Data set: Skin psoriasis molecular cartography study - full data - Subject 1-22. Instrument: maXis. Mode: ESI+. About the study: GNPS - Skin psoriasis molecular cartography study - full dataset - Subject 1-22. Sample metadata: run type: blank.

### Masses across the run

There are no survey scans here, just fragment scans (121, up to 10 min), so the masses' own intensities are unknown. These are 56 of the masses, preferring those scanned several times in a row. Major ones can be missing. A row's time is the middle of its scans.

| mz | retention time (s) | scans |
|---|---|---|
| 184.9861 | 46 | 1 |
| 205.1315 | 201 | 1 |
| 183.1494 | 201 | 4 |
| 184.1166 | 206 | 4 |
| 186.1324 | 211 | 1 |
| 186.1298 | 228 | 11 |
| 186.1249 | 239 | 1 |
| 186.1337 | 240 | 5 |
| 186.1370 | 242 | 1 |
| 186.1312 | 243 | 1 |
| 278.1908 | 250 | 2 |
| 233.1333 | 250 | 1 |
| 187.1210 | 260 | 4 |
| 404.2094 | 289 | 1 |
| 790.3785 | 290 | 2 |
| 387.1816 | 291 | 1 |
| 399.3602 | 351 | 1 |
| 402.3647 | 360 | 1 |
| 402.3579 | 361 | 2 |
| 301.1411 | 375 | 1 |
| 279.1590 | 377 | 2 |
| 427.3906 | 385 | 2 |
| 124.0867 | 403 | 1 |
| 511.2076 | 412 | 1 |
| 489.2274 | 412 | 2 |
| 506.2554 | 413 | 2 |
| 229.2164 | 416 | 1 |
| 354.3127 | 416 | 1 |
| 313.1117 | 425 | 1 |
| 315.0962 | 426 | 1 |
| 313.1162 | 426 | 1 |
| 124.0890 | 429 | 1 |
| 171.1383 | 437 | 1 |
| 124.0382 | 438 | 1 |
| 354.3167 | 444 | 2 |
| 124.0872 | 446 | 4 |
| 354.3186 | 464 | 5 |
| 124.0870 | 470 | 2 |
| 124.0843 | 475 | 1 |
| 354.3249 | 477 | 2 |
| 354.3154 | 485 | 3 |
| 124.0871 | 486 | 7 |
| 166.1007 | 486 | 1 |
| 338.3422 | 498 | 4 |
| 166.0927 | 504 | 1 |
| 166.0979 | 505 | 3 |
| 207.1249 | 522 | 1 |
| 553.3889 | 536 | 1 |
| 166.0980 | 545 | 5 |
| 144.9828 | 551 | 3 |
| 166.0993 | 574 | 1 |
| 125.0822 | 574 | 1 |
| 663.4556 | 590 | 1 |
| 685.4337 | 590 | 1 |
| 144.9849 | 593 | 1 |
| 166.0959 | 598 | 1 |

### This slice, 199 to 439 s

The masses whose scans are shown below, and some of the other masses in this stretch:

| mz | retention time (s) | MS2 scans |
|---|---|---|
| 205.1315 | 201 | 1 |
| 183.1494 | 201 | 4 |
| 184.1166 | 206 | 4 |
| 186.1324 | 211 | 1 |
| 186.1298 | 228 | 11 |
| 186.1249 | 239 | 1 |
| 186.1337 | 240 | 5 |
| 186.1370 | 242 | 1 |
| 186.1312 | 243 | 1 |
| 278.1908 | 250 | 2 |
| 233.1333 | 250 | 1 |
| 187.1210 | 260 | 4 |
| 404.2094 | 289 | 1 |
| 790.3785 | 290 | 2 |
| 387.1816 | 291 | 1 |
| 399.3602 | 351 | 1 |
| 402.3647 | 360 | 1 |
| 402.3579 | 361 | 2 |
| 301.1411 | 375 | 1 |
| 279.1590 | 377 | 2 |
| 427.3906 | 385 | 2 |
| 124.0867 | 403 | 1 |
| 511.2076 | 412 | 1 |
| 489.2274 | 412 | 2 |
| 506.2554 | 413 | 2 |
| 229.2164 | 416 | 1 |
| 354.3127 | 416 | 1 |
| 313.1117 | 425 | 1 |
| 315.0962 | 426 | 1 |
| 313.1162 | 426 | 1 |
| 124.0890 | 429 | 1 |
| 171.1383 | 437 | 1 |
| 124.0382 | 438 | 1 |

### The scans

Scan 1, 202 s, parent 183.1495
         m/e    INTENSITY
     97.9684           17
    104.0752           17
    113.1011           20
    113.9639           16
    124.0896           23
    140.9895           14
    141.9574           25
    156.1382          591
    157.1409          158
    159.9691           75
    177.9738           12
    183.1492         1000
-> Mass differences fit HCN to 156.1382. Ion C10H19N2O+, likely [M+H]+ of C10H18N2O; structure open. This scan alone may not settle the call.

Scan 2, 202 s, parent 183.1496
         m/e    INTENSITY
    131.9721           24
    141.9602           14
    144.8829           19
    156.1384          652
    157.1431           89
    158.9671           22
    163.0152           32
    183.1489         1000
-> Mass differences fit HCN to 156.1384. Ion C10H19N2O+, likely [M+H]+ of C10H18N2O; structure open.

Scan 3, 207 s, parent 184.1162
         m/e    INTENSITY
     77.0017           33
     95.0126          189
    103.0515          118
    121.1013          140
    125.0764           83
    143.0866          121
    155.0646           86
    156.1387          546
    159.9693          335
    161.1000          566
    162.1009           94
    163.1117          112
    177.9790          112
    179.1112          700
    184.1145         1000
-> Low-mass fragments fit 121.1013 C9H13+. No formula scored well. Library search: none.

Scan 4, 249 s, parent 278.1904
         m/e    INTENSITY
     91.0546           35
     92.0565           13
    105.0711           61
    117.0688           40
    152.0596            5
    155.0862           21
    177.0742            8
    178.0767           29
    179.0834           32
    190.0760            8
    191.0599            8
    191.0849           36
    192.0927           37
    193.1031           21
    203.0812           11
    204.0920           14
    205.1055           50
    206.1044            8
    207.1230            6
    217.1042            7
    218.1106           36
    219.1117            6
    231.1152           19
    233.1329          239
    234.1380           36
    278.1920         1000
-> Mass differences fit C2H7N to 233.1329. Composition C20H24N+; not identified further. This scan alone may not settle the call.

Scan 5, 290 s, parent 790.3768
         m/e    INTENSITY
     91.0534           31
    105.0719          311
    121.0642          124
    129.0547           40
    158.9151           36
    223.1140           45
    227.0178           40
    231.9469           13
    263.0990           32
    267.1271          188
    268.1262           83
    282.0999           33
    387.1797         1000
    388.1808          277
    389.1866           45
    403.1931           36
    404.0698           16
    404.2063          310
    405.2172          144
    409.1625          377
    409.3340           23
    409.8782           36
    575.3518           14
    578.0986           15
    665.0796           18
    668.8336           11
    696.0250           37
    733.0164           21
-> [2M+NH4]+ of C22H26O6; best candidate, uncertain: Cc1ccc(C2OC3COC(c4ccc(C)cc4)OC3C(C(O)CO)O2)cc1. Another ion of the same compound would help confirm this.

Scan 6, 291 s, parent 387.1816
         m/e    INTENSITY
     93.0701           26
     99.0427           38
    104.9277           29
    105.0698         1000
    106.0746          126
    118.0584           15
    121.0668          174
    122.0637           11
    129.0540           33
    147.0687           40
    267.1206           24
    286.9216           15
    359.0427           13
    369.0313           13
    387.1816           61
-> Elutes with scan 5, and together they fit one molecule, C22H26O6, as [2M+NH4]+ there and [M+H]+ here. So this ion is probably C22H27O6+.
Candidates for C22H26O6 [M+H]+, with the chance of each: 42% Cc1ccc(C2OC3COC(c4ccc(C)cc4)OC3C(C(O)CO)O2)cc1 | 6% Cc1ccccc1C1OC2COC(c3ccccc3C)OC2C(C(O)CO)O1 | 3% Cc1ccc(C2OCC(C3OC(c4ccc(C)cc4)OC3C(O)CO)O2)cc1 | 3% Cc1ccc(C2OCC(C(O)C(O)C3COC(c4ccc(C)cc4)O3)O2)cc1 | 46% something else

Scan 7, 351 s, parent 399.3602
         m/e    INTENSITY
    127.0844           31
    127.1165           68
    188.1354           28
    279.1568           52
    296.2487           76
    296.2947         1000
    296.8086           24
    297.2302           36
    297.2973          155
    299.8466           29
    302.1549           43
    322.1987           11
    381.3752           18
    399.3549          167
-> Likely pendecamaine, CCCCCCCCCCCCCCCC(=O)NCCC[N+](C)(C)CC(=O)[O-] or a close isomer (C23H46N2O3, [M+H]+). This scan alone may not settle the call.

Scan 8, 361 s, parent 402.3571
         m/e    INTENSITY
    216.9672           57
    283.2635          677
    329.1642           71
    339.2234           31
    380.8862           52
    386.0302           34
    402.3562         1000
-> Tentative composition C23H48NO4+.

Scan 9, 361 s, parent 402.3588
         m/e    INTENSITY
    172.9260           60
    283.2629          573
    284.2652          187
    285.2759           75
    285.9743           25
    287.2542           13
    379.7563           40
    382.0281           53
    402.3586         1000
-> Tentative composition C23H48NO4+. This scan alone may not settle the call.

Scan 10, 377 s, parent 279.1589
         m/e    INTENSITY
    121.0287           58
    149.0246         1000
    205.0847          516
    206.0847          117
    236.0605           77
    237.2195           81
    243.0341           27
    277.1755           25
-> Composition C16H23O4+; not identified further. This scan alone may not settle the call.

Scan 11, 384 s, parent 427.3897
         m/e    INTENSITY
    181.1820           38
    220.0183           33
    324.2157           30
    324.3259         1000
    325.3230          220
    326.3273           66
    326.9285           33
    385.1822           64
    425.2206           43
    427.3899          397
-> Fragments: 325.3230 C20H41N2O+, 324.3259 C21H42NO+. Tentatively carboxymethyl-dimethyl-[3-(octadecanoylamino)propyl]azanium, CCCCCCCCCCCCCCCCCC(=O)NCCC[N+](C)(C)CC(=O)[O-] or a related isomer (C25H50N2O3, [M+H]+).

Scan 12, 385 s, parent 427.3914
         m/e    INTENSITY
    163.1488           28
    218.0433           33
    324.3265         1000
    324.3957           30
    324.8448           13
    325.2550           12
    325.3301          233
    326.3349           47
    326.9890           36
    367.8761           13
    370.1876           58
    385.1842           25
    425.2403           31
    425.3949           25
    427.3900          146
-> Tentatively carboxymethyl-dimethyl-[3-(octadecanoylamino)propyl]azanium, CCCCCCCCCCCCCCCCCC(=O)NCCC[N+](C)(C)CC(=O)[O-] or a related isomer (C25H50N2O3, [M+H]+). This scan alone may not settle the call.

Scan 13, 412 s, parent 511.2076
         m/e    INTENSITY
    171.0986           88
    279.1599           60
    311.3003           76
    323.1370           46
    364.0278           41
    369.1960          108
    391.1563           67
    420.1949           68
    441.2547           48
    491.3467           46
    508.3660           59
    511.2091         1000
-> Tentative composition C30H32NaO6+. Another ion of the same compound would help confirm this.

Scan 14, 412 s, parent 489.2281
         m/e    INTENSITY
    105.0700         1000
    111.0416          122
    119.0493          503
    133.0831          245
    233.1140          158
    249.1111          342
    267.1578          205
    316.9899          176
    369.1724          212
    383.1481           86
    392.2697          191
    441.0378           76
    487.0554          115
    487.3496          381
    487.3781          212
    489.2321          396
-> Tentative composition C30H33O6+. Another ion of the same compound would help confirm this.

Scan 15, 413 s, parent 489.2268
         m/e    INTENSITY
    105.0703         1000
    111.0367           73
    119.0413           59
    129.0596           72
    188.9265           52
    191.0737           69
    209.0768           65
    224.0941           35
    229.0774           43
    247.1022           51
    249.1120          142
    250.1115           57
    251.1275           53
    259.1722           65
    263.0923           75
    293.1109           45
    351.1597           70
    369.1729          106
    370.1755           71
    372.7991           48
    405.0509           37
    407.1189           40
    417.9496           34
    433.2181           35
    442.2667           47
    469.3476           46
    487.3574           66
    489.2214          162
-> Tentative composition C30H33O6+. Another ion of the same compound would help confirm this.

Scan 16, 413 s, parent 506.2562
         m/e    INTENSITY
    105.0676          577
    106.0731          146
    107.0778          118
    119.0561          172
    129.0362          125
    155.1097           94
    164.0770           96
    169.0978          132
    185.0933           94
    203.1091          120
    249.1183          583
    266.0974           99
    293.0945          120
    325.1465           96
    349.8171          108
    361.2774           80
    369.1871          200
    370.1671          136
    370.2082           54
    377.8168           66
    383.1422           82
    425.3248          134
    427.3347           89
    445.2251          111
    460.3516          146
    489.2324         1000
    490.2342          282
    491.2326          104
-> Mass differences fit NH3 to 489.2324. Tentative composition C30H36NO6+. This scan alone may not settle the call.

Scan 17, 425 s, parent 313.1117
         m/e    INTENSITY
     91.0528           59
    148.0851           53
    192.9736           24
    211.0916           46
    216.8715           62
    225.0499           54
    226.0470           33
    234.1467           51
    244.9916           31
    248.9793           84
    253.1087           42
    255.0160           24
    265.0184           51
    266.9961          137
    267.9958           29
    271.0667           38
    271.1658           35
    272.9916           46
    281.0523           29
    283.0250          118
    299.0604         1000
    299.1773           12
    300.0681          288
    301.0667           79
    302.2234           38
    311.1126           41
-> Reads as siloxane background ion.

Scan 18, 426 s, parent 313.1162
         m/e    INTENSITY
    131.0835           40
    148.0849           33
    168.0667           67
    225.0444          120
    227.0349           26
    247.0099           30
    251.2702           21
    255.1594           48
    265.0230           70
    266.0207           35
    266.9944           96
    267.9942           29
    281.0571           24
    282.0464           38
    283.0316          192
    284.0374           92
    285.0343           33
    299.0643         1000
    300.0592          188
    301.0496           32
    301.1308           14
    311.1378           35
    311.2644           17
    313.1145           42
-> Reads as siloxane background ion. This scan alone may not settle the call.

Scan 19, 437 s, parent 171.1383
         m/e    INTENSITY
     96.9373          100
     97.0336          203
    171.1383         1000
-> Tentative composition C10H19O2+. May be an in-source fragment.

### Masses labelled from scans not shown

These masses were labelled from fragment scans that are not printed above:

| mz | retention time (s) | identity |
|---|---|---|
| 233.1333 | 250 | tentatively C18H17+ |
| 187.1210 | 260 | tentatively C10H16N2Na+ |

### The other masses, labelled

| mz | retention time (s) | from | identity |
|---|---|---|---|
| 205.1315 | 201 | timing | probably [M+Na]+ of the molecule that gives 183.1494 (C10H18N2O) |
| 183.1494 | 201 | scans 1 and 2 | probably C10H18N2O [M+H]+ |
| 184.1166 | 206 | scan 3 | unassigned |
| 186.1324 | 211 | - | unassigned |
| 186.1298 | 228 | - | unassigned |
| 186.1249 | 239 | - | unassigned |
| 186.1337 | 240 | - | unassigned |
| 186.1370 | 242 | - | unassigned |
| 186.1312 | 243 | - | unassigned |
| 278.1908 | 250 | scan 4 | probably C20H24N+ |
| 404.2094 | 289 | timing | probably [M+NH4]+ of the molecule that gives 790.3785 (C22H26O6) |
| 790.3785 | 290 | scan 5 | tentatively Cc1ccc(C2OC3COC(c4ccc(C)cc4)OC3C(C(O)CO)O2)cc1, C22H26O6 [2M+NH4]+ |
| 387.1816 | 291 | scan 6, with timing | probably [M+H]+ of the molecule that gives 790.3785 (C22H26O6) |
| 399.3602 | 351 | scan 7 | likely pendecamaine or an isomer, C23H46N2O3 [M+H]+, usually a lab contaminant |
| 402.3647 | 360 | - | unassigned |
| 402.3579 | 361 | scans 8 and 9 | tentatively C23H48NO4+ |
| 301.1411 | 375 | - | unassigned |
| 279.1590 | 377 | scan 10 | probably C16H23O4+ |
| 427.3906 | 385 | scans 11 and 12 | tentatively carboxymethyl-dimethyl-[3-(octadecanoylamino)propyl]azanium or an isomer, C25H50N2O3 [M+H]+, usually a lab contaminant |
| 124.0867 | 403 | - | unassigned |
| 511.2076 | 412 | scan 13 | tentatively C30H32NaO6+ |
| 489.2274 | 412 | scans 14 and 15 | tentatively C30H33O6+ |
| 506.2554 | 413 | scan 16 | tentatively C30H36NO6+ |
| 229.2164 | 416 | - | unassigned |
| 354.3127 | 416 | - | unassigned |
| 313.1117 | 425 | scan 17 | probably a siloxane background ion |
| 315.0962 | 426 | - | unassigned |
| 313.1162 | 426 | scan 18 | probably a siloxane background ion |
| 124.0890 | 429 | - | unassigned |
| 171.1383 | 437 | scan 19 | tentatively C10H19O2+ |
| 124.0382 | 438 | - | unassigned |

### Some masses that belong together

- At 201 s, 2 masses probably come from one molecule, C10H18N2O: 183.1494 [M+H]+ and 205.1315 [M+Na]+.
- At 290 s, 3 masses probably come from one molecule, tentatively Cc1ccc(C2OC3COC(c4ccc(C)cc4)OC3C(C(O)CO)O2)cc1 (C22H26O6): 790.3785 [2M+NH4]+, 387.1816 [M+H]+ and 404.2094 [M+NH4]+.